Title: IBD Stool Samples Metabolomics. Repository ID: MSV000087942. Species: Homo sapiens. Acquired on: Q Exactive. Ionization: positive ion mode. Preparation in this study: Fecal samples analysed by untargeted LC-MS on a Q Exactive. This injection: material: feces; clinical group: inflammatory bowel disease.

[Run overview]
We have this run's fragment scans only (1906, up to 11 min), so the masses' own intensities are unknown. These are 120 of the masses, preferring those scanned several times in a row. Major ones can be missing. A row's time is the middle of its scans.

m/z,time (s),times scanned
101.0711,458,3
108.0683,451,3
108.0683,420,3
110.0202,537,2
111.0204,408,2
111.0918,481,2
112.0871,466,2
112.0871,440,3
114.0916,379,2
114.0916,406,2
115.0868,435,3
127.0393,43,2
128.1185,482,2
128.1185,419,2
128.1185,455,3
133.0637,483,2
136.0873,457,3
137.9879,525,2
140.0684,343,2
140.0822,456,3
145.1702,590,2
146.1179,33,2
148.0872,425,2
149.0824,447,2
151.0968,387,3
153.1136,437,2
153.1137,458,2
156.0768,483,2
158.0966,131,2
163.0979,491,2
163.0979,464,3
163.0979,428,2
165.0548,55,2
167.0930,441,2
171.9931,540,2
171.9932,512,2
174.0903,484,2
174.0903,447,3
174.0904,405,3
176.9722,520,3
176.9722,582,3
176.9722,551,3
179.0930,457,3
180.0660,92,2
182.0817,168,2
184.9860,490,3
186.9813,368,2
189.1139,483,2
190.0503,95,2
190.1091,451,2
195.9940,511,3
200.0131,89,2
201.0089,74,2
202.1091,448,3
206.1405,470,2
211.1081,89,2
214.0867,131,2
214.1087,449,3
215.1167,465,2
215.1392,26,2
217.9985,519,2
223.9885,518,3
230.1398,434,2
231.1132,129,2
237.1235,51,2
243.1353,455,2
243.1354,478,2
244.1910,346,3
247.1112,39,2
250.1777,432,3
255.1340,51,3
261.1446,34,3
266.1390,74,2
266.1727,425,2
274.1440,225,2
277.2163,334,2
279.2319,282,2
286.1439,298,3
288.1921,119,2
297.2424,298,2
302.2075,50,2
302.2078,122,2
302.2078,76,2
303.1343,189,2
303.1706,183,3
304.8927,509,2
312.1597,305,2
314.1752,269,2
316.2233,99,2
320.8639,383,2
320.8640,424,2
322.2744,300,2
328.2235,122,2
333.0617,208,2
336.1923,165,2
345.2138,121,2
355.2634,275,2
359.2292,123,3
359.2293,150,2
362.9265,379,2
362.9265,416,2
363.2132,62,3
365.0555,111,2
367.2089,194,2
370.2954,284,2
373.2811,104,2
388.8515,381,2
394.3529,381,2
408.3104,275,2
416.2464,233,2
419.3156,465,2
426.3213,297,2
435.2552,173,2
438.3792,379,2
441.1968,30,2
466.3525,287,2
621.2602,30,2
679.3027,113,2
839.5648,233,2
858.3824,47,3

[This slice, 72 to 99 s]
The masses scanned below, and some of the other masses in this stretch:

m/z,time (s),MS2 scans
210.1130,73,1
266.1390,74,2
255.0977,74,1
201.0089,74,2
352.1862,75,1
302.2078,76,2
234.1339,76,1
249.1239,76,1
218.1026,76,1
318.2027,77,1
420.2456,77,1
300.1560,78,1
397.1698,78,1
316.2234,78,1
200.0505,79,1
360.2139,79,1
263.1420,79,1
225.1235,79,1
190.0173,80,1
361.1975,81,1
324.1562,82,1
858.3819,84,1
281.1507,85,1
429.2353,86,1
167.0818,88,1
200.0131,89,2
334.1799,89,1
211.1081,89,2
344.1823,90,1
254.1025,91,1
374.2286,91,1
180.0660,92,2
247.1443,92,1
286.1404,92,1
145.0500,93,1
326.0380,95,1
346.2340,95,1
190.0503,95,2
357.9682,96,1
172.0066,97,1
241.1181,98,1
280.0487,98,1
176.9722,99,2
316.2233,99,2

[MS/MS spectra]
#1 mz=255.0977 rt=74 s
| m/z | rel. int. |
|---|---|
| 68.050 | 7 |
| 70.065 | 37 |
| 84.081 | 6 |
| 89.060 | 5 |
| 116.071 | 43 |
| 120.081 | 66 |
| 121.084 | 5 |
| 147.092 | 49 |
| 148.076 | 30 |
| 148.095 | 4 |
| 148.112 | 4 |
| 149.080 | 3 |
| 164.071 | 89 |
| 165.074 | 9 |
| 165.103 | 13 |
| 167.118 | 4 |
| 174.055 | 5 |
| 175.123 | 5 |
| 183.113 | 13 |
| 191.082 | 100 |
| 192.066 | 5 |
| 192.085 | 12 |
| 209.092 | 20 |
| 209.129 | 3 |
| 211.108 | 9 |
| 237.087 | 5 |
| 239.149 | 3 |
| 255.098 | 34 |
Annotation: Ion formula C11H15N2O5+; adduct and structure open. Likely class: Carboxylic acids and derivatives.
Peak assignments: 68.050 C4H6N+ | 70.065 C4H8N+ | 84.081 C5H10N+ | 89.060 C4H9O2+ | 116.071 C5H10NO2+ | 120.081 C8H10N+ | 147.092 C9H11N2+ | 148.076 C9H10NO+ | 148.112 C10H14N+ | 164.071 C9H10NO2+ (C2H5NO3 lost) | 165.103 C9H13N2O+ (C2H2O4 lost) | 167.118 C9H15N2O+ (C2O4 lost) | 174.055 C10H8NO2+ | 183.113 C9H15N2O2+ (C2O3 lost) | 191.082 C10H11N2O2+ (CH2O2 + H2O lost) | 192.066 C10H10NO3+ (CH5NO2 lost) | 209.092 C10H13N2O3+ (CH2O2 lost) | 211.108 C10H15N2O3+ (CO2 lost) | 237.087 C11H13N2O4+ (H2O lost) | 255.098 precursor

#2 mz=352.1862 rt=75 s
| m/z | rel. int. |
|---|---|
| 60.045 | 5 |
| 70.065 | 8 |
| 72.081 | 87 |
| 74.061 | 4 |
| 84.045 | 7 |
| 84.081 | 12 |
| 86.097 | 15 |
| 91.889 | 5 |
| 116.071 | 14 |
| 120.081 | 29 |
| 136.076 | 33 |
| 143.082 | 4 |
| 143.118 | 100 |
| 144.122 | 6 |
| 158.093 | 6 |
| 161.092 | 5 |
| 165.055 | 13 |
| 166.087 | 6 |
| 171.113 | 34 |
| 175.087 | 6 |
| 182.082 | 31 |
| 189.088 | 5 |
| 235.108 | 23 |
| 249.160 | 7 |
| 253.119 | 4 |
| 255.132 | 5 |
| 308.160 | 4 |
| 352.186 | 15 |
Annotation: Ion C17H26N3O5+, likely [M+H]+ of C17H25N3O5; structure open. Likely class: Polypeptides.
Peak assignments: 60.045 C2H6NO+ | 70.065 C4H8N+ | 72.081 C4H10N+ | 74.061 C3H8NO+ | 84.045 C4H6NO+ | 84.081 C5H10N+ | 86.097 C5H12N+ | 116.071 C5H10NO2+ | 120.081 C8H10N+ | 136.076 C8H10NO+ | 143.082 C6H11N2O2+ | 143.118 C7H15N2O+ | 158.093 C6H12N3O2+ | 161.092 C6H13N2O3+ | 165.055 C9H9O3+ | 166.087 C9H12NO2+ | 171.113 C8H15N2O2+ | 175.087 C10H11N2O+ | 182.082 C9H12NO3+ | 189.088 C7H13N2O4+ | 235.108 C12H15N2O3+ | 249.160 C14H21N2O2+ | 253.119 C12H17N2O4+ (C5H9NO lost) | 352.186 precursor
Ranked candidates for C17H25N3O5 [M+H]+: Ala-Val-Tyr, CC(N)C(=O)NC(C(=O)NC(Cc1ccc(O)cc1)C(=O)O)C(C)C, p=0.51 | Val-Ala-Tyr, CC(NC(=O)C(N)C(C)C)C(=O)NC(Cc1ccc(O)cc1)C(=O)O, p=0.10 | Gly-Leu-Tyr, CC(C)CC(NC(=O)CN)C(=O)NC(Cc1ccc(O)cc1)C(=O)O, p=0.08 | not listed, p=0.31

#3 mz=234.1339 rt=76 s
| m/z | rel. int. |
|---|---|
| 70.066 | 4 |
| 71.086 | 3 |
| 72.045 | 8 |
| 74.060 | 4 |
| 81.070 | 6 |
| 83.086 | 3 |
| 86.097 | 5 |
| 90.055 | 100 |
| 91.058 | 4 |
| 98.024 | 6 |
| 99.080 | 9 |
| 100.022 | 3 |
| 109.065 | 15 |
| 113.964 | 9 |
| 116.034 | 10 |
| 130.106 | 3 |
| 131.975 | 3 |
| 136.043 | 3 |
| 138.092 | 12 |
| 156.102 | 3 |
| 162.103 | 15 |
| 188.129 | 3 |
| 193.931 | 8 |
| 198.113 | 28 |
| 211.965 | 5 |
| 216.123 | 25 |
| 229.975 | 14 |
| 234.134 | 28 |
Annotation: Ion C10H20NO5+, likely [M+H]+ of C10H19NO5; structure open.
Peak assignments: 72.045 C3H6NO+ | 81.070 C6H9+ | 86.097 C5H12N+ | 90.055 C3H8NO2+ | 98.024 C4H4NO2+ | 99.080 C6H11O+ | 109.065 C7H9O+ | 116.034 C4H6NO3+ | 138.092 C8H12NO+ | 198.113 C10H16NO3+ (2 H2O lost) | 216.123 C10H18NO4+ (H2O lost) | 234.134 precursor
Ranked candidates for C10H19NO5 [M+H]+: CC(O)C(C)(C)C(O)C(=O)NCCC(=O)O, p=0.20 | CCC(C)(CO)C(O)C(=O)NCCC(=O)O (in silico), p=0.10 | CC(C)(CCO)C(O)C(=O)NCCC(=O)O, p=0.03 | not listed, p=0.67

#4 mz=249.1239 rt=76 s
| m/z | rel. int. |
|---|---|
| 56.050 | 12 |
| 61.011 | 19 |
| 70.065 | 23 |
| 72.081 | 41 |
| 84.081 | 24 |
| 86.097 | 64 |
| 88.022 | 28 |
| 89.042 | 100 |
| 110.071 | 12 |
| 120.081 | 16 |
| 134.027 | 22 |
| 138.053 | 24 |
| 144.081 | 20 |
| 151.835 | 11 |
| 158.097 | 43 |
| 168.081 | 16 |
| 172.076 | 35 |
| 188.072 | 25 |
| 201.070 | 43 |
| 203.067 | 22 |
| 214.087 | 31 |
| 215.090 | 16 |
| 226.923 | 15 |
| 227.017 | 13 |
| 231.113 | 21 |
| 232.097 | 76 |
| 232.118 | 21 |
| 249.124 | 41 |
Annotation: Ion formula probably C13H17N2O3+. This scan alone may not settle the call.
Peak assignments: 56.050 C3H6N+ | 70.065 C4H8N+ | 72.081 C4H10N+ | 84.081 C5H10N+ | 86.097 C5H12N+ | 120.081 C8H10N+ | 144.081 C10H10N+ | 158.097 C11H12N+ (C2H5NO3 lost) | 168.081 C12H10N+ | 172.076 C11H10NO+ (C2H7NO2 lost) | 188.072 C11H10NO2+ (C2H7NO lost) | 214.087 C13H12NO2+ (H2O + NH3 lost) | 231.113 C13H15N2O2+ (H2O lost) | 232.097 C13H14NO3+ (NH3 lost) | 249.124 precursor

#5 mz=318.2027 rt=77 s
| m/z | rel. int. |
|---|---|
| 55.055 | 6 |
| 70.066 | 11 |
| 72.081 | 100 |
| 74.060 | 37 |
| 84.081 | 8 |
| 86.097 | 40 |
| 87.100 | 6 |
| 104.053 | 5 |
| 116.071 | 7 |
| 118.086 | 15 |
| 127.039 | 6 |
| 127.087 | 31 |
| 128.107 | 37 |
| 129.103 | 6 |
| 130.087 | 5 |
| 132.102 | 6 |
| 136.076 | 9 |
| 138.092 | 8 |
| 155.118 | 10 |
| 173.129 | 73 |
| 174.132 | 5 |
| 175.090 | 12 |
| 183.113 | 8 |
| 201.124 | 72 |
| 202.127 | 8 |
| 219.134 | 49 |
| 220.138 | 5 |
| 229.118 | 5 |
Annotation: Ion C14H28N3O5+, likely [M+H]+ of C14H27N3O5; structure open.
Peak assignments: 55.055 C4H7+ | 70.066 C4H8N+ | 72.081 C4H10N+ | 74.060 C3H8NO+ | 84.081 C5H10N+ | 86.097 C5H12N+ | 116.071 C5H10NO2+ | 118.086 C5H12NO2+ | 127.039 C6H7O3+ | 127.087 C6H11N2O+ | 128.107 C7H14NO+ | 129.103 C6H13N2O+ | 130.087 C6H12NO2+ | 132.102 C6H14NO2+ | 136.076 C8H10NO+ | 138.092 C8H12NO+ | 155.118 C8H15N2O+ | 173.129 C8H17N2O2+ | 183.113 C9H15N2O2+ | 201.124 C9H17N2O3+ | 219.134 C9H19N2O4+ (C5H9NO lost) | 229.118 C10H17N2O4+ (C4H11NO lost)
Ranked candidates for C14H27N3O5 [M+H]+: Val-Thr-Val, CC(C)C(N)C(=O)NC(C(=O)NC(C(=O)O)C(C)C)C(C)O, p=0.49 | not listed, p=0.51

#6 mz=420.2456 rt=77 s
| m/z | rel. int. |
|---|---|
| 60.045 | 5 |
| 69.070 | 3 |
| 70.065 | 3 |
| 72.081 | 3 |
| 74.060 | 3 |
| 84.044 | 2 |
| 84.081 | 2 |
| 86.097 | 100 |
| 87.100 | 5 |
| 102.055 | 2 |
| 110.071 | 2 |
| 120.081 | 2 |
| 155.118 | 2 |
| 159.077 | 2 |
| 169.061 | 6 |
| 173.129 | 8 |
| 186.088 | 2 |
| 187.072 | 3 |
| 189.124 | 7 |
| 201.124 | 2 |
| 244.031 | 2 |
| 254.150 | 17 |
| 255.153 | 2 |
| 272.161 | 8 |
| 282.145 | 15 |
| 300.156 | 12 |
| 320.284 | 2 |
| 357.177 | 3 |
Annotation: Ion C17H34N5O7+, likely [M+NH4]+ of C17H30N4O7; structure open.
Peak assignments: 60.045 C2H6NO+ | 86.097 C5H12N+ | 169.061 C7H9N2O3+ | 173.129 C8H17N2O2+ | 189.124 C8H17N2O3+ | 254.150 C12H20N3O3+ | 272.161 C12H22N3O4+ | 300.156 C13H22N3O5+

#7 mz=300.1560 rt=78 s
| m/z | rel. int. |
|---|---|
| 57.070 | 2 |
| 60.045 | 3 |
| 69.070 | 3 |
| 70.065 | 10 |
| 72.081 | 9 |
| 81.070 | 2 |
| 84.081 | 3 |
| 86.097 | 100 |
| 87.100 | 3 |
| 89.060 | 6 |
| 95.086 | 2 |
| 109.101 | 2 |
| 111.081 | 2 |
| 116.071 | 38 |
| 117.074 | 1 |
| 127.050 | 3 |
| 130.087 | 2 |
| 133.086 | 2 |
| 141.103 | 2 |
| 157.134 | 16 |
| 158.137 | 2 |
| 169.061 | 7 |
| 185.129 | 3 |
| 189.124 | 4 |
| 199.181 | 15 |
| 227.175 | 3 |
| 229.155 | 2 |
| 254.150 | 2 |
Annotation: Ranked ion formulas (unconfirmed): C13H22N3O5+ 0.68. The first would be C13H21N3O5 as [M+H]+. Under C13H22N3O5+: fragments: 189.124 C8H17N2O3+, 169.061 C7H9N2O3+, 157.134 C8H17N2O+, 116.071 C5H10NO2+, 89.060 C4H9O2+, 86.097 C5H12N+, 72.081 C4H10N+, 70.065 C4H8N+. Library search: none.

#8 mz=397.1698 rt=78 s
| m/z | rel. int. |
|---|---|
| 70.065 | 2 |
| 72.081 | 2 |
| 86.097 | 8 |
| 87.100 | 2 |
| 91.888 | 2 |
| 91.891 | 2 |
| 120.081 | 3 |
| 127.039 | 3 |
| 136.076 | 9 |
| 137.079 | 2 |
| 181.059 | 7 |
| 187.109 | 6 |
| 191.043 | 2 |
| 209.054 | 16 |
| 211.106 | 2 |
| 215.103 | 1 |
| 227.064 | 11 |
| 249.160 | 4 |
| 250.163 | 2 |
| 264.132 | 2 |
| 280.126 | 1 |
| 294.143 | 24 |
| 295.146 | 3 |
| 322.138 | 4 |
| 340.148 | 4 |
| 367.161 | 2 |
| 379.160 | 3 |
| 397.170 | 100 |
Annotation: Ion C15H26N4NaO7+, likely [M+Na]+ of C15H26N4O7; structure open. Likely class: Polypeptides.
Peak assignments: 70.065 C4H8N+ | 72.081 C4H10N+ | 86.097 C5H12N+ | 120.081 C8H10N+ | 127.039 C6H7O3+ | 136.076 C8H10NO+ | 181.059 C6H10N2NaO3+ | 187.109 C8H15N2O3+ | 191.043 C7H8N2NaO3+ | 209.054 C7H10N2NaO4+ | 211.106 C8H16N2NaO3+ | 215.103 C9H15N2O4+ | 227.064 C7H12N2NaO5+ | 249.160 C14H21N2O2+ | 264.132 C11H19N3NaO3+ | 294.143 C12H21N3NaO4+ | 322.138 C13H21N3NaO5+ (C2H5NO2 lost) | 340.148 C13H23N3NaO6+ (C2H3NO lost) | 379.160 C15H24N4NaO6+ (H2O lost) | 397.170 precursor

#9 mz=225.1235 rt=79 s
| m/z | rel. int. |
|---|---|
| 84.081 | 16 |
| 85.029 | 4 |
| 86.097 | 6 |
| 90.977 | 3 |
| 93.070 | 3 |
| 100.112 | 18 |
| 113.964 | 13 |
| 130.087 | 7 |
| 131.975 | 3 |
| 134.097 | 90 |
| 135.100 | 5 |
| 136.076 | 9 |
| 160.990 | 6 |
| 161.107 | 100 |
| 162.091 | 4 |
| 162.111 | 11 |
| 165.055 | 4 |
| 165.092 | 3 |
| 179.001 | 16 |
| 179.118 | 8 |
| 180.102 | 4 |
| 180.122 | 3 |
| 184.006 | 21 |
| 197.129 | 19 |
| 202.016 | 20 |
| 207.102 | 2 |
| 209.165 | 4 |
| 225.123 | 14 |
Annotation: Ion formula C11H17N2O3+; adduct and structure open.
Peak assignments: 84.081 C5H10N+ | 86.097 C5H12N+ | 100.112 C6H14N+ | 130.087 C6H12NO2+ (C5H5NO lost) | 134.097 C9H12N+ (C2H5NO3 lost) | 136.076 C8H10NO+ (C3H7NO2 lost) | 161.107 C10H13N2+ (CH2O2 + H2O lost) | 179.118 C10H15N2O+ (CH2O2 lost) | 180.102 C10H14NO2+ (CH3NO lost) | 197.129 C10H17N2O2+ (CO lost) | 225.123 precursor

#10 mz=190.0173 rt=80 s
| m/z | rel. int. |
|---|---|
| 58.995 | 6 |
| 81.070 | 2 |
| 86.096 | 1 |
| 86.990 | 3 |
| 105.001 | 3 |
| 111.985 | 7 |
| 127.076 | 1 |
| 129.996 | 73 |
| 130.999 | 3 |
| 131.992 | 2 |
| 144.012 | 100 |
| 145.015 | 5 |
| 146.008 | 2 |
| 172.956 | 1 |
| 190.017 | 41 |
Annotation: Ion C6H8NO4S+, likely [M+H]+ of C6H7NO4S; structure open.
Peak assignments: 58.995 C2H3S+ | 111.985 C4H2NOS+ (C2H6O3 lost) | 129.996 C4H4NO2S+ (C2H4O2 lost) | 144.012 C5H6NO2S+ (CH2O2 lost) | 190.017 precursor
Ranked candidates for C6H7NO4S [M+H]+: COC(=O)C1=NC(C(=O)O)CS1 (in silico), p=0.13 | Lanthionine ketimine, O=C(O)C1=NC(C(=O)O)CSC1, p=0.10 | O=C(O)CC1N=C(C(=O)O)CS1, p=0.09 | not listed, p=0.68

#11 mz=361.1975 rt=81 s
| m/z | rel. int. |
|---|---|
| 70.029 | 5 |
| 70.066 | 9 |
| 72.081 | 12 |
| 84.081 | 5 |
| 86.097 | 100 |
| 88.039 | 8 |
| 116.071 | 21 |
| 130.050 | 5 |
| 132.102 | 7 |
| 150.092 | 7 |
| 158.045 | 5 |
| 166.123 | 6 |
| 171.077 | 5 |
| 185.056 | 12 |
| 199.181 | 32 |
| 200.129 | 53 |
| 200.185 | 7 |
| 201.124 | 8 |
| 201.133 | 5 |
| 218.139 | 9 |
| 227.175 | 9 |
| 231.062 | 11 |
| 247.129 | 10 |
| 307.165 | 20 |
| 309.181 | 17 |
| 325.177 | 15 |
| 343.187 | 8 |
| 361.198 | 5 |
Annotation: Ion C16H29N2O7+, likely [M+H]+ of C16H28N2O7; structure open. Likely class: Carboxylic acids and derivatives.
Peak assignments: 70.029 C3H4NO+ | 70.066 C4H8N+ | 72.081 C4H10N+ | 84.081 C5H10N+ | 86.097 C5H12N+ | 88.039 C3H6NO2+ | 116.071 C5H10NO2+ | 130.050 C5H8NO3+ | 132.102 C6H14NO2+ | 150.092 C9H12NO+ | 158.045 C6H8NO4+ | 166.123 C10H16NO+ | 171.077 C7H11N2O3+ | 185.056 C7H9N2O4+ | 199.181 C11H23N2O+ | 200.129 C10H18NO3+ | 201.124 C9H17N2O3+ | 218.139 C10H20NO4+ | 227.175 C12H23N2O2+ | 231.062 C8H11N2O6+ | 247.129 C10H19N2O5+ | 307.165 C16H23N2O4+ (3 H2O lost) | 325.177 C16H25N2O5+ (2 H2O lost) | 343.187 C16H27N2O6+ (H2O lost) | 361.198 precursor

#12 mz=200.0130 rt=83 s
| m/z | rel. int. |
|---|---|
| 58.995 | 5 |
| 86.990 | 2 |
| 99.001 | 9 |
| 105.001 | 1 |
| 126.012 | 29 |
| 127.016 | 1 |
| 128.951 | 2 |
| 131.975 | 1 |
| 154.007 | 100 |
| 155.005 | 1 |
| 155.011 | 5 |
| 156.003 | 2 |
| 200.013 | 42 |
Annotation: Likely iron adduct ion: FeC7H12O3+.

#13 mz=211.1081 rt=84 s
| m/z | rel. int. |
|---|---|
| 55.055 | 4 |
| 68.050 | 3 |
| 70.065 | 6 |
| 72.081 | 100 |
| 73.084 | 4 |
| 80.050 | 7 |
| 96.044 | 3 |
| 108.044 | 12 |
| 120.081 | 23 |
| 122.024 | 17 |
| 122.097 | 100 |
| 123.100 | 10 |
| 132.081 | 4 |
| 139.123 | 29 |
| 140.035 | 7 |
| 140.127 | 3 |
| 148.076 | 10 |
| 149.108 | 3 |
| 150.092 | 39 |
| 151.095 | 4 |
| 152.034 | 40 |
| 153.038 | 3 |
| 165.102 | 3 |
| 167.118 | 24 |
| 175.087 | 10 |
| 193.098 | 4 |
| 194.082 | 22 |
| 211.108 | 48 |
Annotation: Ion C10H15N2O3+, likely [M+H]+ of C10H14N2O3; structure open.
Peak assignments: 70.065 C4H8N+ | 72.081 C4H10N+ | 80.050 C5H6N+ | 108.044 C6H6NO+ | 120.081 C8H10N+ (C2H5NO3 lost) | 122.024 C6H4NO2+ (C4H11NO lost) | 122.097 C8H12N+ (C2H3NO3 lost) | 132.081 C9H10N+ (CH5NO3 lost) | 139.123 C8H15N2+ (C2O3 lost) | 140.035 C6H6NO3+ (C4H9N lost) | 148.076 C9H10NO+ (CH5NO2 lost) | 150.092 C9H12NO+ (CH3NO2 lost) | 152.034 C7H6NO3+ (C3H9N lost) | 167.118 C9H15N2O+ (CO2 lost) | 175.087 C10H11N2O+ (2 H2O lost) | 194.082 C10H12NO3+ (NH3 lost) | 211.108 precursor
Ranked candidates for C10H14N2O3 [M+H]+: NCCCCn1c(C=O)ccc1C(=O)O (in silico), p=0.12 | not listed, p=0.88

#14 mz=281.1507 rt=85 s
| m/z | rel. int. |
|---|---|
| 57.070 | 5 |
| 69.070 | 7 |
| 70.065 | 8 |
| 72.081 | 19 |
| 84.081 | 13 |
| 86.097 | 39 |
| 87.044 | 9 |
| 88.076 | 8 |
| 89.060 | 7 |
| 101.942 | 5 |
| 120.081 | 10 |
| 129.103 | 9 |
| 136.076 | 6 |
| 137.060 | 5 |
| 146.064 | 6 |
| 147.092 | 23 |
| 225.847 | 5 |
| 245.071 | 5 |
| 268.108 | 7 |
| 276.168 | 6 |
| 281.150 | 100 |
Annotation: Ion formula C14H21N2O4+; adduct and structure open. Likely class: Carboxylic acids and derivatives.
Peak assignments: 57.070 C4H9+ | 69.070 C5H9+ | 70.065 C4H8N+ | 72.081 C4H10N+ | 84.081 C5H10N+ | 86.097 C5H12N+ | 87.044 C4H7O2+ | 88.076 C4H10NO+ | 120.081 C8H10N+ | 129.103 C6H13N2O+ | 136.076 C8H10NO+ | 137.060 C8H9O2+ | 147.092 C9H11N2+ | 281.150 precursor

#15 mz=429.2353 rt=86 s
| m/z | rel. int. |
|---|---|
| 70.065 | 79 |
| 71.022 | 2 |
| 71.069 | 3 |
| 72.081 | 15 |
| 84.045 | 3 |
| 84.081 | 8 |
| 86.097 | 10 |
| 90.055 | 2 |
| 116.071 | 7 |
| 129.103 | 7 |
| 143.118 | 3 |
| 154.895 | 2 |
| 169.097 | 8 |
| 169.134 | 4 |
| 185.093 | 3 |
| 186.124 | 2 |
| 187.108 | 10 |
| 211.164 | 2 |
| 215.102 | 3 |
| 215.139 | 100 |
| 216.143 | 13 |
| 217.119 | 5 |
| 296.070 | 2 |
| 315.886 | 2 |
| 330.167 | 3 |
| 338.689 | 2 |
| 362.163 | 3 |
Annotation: Ion C19H33N4O7+, likely [M+H]+ of C19H32N4O7; structure open. Likely class: Polypeptides.
Peak assignments: 70.065 C4H8N+ | 72.081 C4H10N+ | 84.081 C5H10N+ | 86.097 C5H12N+ | 116.071 C5H10NO2+ | 129.103 C6H13N2O+ | 169.097 C8H13N2O2+ | 187.108 C8H15N2O3+ | 215.139 C10H19N2O3+ | 217.119 C9H17N2O4+
Ranked candidates for C19H32N4O7 [M+H]+: CC(C)C(N)C(=O)NC(CC(=O)O)C(=O)N1CCCC1C(=O)NC(C(=O)O)C(C)C (in silico), p=0.22 | not listed, p=0.78

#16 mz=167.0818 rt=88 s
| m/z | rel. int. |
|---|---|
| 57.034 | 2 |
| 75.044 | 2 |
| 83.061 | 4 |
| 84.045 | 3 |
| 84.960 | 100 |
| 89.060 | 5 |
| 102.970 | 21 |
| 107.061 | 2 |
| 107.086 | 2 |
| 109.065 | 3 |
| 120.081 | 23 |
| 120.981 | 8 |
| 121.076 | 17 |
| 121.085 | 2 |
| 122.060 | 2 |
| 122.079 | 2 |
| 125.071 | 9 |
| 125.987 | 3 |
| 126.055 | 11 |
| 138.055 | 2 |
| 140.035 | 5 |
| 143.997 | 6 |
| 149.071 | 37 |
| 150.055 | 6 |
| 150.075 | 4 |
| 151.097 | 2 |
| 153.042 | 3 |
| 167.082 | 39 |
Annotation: Ion formula probably C8H11N2O2+.

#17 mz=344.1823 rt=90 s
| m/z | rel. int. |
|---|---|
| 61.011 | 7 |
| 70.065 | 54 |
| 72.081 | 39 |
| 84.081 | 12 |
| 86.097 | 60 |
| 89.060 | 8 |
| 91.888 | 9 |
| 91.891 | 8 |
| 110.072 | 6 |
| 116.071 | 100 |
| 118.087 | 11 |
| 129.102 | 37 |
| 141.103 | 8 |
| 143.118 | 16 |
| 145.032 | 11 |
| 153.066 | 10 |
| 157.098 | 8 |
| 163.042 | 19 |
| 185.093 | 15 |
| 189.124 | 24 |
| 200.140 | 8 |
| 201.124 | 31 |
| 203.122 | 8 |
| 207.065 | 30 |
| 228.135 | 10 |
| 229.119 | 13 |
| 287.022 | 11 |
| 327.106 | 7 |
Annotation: Ion C15H26N3O6+, likely [M+H]+ of C15H25N3O6; structure open. Likely class: Carboxylic acids and derivatives.
Peak assignments: 70.065 C4H8N+ | 72.081 C4H10N+ | 84.081 C5H10N+ | 86.097 C5H12N+ | 89.060 C4H9O2+ | 110.072 C5H8N3+ | 116.071 C5H10NO2+ | 118.087 C5H12NO2+ | 129.102 C6H13N2O+ | 141.103 C7H13N2O+ | 143.118 C7H15N2O+ | 153.066 C7H9N2O2+ | 157.098 C7H13N2O2+ | 185.093 C8H13N2O3+ | 189.124 C8H17N2O3+ | 200.140 C9H18N3O2+ | 201.124 C9H17N2O3+ | 228.135 C10H18N3O3+ | 229.119 C10H17N2O4+
Ranked candidates for C15H25N3O6 [M+H]+: Asp-Ile-Pro, CCC(C)C(NC(=O)C(N)CC(=O)O)C(=O)N1CCCC1C(=O)O, p=0.06 | Asp-Leu-Pro, CC(C)CC(NC(=O)C(N)CC(=O)O)C(=O)N1CCCC1C(=O)O, p=0.04 | not listed, p=0.90

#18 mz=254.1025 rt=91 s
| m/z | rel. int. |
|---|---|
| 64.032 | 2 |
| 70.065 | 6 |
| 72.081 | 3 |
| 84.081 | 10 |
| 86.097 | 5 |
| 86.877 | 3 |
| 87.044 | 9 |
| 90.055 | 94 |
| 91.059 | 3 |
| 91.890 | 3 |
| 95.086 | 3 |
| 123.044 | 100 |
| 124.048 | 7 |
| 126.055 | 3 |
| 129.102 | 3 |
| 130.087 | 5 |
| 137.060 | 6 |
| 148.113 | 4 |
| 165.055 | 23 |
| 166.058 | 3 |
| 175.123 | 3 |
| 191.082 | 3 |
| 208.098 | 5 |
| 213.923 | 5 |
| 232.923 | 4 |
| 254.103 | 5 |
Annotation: Ion C12H16NO5+, likely [M+H]+ of C12H15NO5; structure open. Likely class: Carboxylic acids and derivatives.
Peak assignments: 70.065 C4H8N+ | 84.081 C5H10N+ | 86.097 C5H12N+ | 87.044 C4H7O2+ | 90.055 C3H8NO2+ | 123.044 C7H7O2+ | 130.087 C6H12NO2+ | 137.060 C8H9O2+ | 165.055 C9H9O3+ (C3H7NO2 lost) | 208.098 C11H14NO3+ (CH2O2 lost) | 254.103 precursor
Ranked candidates for C12H15NO5 [M+H]+: 2-[3-(3,4-dihydroxyphenyl)propanoylamino]propanoic acid, CC(NC(=O)CCc1ccc(O)c(O)c1)C(=O)O (in silico), p=0.15 | O=C(CCc1ccc(O)c(O)c1)N1CC(O)CO1, p=0.05 | not listed, p=0.80

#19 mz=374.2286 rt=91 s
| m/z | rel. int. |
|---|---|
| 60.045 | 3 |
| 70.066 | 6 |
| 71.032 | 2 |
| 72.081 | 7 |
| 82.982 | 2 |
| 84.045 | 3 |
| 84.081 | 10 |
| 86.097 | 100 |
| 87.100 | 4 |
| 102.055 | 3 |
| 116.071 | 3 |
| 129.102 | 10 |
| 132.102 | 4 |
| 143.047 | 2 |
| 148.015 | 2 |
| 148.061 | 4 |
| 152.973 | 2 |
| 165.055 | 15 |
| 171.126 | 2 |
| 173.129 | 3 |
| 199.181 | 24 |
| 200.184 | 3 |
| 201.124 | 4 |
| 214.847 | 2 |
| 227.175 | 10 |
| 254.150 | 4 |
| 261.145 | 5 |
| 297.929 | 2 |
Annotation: Tentatively Ile-Ile-Glu, CCC(C)C(N)C(=O)NC(C(=O)NC(CCC(=O)O)C(=O)O)C(C)CC or a related isomer (C17H31N3O6, [M+H]+).
Peak assignments: 70.066 C4H8N+ | 72.081 C4H10N+ | 84.081 C5H10N+ | 86.097 C5H12N+ | 129.102 C6H13N2O+ | 148.061 C5H10NO4+ | 165.055 C9H9O3+ | 199.181 C11H23N2O+ | 227.175 C12H23N2O2+ | 261.145 C11H21N2O5+
Ranked candidates for C17H31N3O6 [M+H]+: Ile-Ile-Glu, CCC(C)C(N)C(=O)NC(C(=O)NC(CCC(=O)O)C(=O)O)C(C)CC, p=0.16 | Leu-Leu-Glu, CC(C)CC(N)C(=O)NC(CC(C)C)C(=O)NC(CCC(=O)O)C(=O)O, p=0.10 | Ile-Leu-Glu, CCC(C)C(N)C(=O)NC(CC(C)C)C(=O)NC(CCC(=O)O)C(=O)O, p=0.07 | Leu-Ile-Glu, CCC(C)C(NC(=O)C(N)CC(C)C)C(=O)NC(CCC(=O)O)C(=O)O, p=0.05 | not listed, p=0.62

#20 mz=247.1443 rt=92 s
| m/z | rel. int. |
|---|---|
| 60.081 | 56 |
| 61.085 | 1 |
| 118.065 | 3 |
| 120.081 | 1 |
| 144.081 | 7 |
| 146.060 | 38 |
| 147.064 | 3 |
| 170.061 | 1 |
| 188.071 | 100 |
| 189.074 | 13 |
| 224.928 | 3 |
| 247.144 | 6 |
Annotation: Neutral formula C14H18N2O2 ([M+H]+); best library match Hypaphorine, SMILES C[N+](C)(C)C(Cc1c[nH]c2ccccc12)C(=O)[O-]. Belongs to Organic acids and derivatives / Carboxylic acids and derivatives.
Peak assignments: 60.081 C3H10N+ protonated trimethylamine | 118.065 C8H8N+ (piece *c1c[nH]c2ccccc12) | 144.081 C10H10N+ | 146.060 C9H8NO+ | 170.061 C11H8NO+ | 188.071 C11H10NO2+ (C3H9N lost) | 247.144 precursor

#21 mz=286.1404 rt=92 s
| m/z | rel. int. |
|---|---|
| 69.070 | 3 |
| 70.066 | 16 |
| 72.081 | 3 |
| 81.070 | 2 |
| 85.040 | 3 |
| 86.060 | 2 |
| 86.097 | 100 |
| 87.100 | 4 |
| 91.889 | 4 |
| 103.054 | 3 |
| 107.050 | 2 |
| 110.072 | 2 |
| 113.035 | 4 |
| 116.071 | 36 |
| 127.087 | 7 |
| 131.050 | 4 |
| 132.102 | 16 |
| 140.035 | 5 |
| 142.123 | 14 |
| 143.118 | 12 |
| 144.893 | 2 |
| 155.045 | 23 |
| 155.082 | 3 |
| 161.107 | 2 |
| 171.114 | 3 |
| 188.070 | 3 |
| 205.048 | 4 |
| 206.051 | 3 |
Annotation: Ion formula C12H20N3O5+; adduct and structure open.
Peak assignments: 70.066 C4H8N+ | 86.097 C5H12N+ | 116.071 C5H10NO2+ | 127.087 C6H11N2O+ | 132.102 C6H14NO2+ | 140.035 C6H6NO3+ | 142.123 C8H16NO+ | 143.118 C7H15N2O+ | 155.045 C6H7N2O3+

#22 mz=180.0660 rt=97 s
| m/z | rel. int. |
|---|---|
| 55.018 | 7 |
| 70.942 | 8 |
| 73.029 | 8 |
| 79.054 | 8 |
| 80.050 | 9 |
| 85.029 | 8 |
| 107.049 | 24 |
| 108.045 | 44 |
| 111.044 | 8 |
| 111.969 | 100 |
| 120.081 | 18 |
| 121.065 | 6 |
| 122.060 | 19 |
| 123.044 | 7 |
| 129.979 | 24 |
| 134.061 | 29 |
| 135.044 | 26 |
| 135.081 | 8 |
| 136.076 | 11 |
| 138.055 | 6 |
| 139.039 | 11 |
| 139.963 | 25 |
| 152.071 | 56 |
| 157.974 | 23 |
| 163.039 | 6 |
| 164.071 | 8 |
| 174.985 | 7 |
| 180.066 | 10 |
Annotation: Ion formula C9H10NO3+; adduct and structure open. This scan alone may not settle the call.
Peak assignments: 55.018 C3H3O+ | 73.029 C3H5O2+ | 79.054 C6H7+ | 80.050 C5H6N+ | 85.029 C4H5O2+ (C5H5NO lost) | 107.049 C7H7O+ (C2H3NO2 lost) | 108.045 C6H6NO+ (C3H4O2 lost) | 111.044 C6H7O2+ (C3H3NO lost) | 121.065 C8H9O+ (CHNO2 lost) | 122.060 C7H8NO+ (C2H2O2 lost) | 123.044 C7H7O2+ (C2H3NO lost) | 134.061 C8H8NO+ (CH2O2 lost) | 135.044 C8H7O2+ (CH3NO lost) | 136.076 C8H10NO+ (CO2 lost) | 138.055 C7H8NO2+ (C2H2O lost) | 139.039 C7H7O3+ (C2H3N lost) | 152.071 C8H10NO2+ (CO lost) | 163.039 C9H7O3+ (NH3 lost) | 180.066 precursor
Ranked candidates: 2-[2-formyl-5-(hydroxymethyl)pyrrol-1-yl]propanoic acid, CC(C(=O)O)n1c(C=O)ccc1CO as [M+H-H2O]+ (in silico), p=0.08 | CC1C(=O)OCc2ccc(C=O)n21 as [M+H]+, p=0.07 | not listed, p=0.85

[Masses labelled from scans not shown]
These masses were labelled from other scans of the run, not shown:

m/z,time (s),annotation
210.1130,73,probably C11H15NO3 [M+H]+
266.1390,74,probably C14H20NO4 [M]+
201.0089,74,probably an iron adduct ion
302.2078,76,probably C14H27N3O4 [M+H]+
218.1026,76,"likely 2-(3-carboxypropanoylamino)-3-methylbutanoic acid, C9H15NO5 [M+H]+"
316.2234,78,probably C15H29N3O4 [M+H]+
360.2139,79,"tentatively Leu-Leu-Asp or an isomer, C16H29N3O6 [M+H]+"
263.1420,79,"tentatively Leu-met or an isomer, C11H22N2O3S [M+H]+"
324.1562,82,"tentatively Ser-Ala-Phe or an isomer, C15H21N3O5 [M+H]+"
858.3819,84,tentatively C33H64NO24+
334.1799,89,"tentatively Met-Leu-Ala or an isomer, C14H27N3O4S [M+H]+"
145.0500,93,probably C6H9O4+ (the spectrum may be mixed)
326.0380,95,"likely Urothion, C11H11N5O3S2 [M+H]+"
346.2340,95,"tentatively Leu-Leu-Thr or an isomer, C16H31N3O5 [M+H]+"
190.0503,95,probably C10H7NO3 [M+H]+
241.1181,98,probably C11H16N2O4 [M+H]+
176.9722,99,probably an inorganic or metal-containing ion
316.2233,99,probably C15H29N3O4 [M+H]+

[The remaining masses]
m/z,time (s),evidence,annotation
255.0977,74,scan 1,C11H15N2O5+
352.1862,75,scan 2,probably C17H25N3O5 [M+H]+
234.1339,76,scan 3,probably C10H19NO5 [M+H]+
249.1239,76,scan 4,tentatively C13H17N2O3+
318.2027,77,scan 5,probably C14H27N3O5 [M+H]+
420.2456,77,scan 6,probably C17H30N4O7 [M+NH4]+
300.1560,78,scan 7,unlabelled
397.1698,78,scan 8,probably C15H26N4O7 [M+Na]+
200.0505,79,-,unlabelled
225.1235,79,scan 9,C11H17N2O3+
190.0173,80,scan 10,probably C6H7NO4S [M+H]+
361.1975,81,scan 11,probably C16H28N2O7 [M+H]+
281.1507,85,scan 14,C14H21N2O4+
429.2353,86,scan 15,probably C19H32N4O7 [M+H]+
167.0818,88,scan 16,tentatively C8H11N2O2+
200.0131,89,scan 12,probably an iron adduct ion
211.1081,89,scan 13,probably C10H14N2O3 [M+H]+
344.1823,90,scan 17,probably C15H25N3O6 [M+H]+
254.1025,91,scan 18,probably C12H15NO5 [M+H]+
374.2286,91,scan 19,"tentatively Ile-Ile-Glu or an isomer, C17H31N3O6 [M+H]+"
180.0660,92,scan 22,probably C9H10NO3+
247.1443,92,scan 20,"putatively Hypaphorine, C14H18N2O2 [M+H]+"
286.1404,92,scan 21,C12H20N3O5+
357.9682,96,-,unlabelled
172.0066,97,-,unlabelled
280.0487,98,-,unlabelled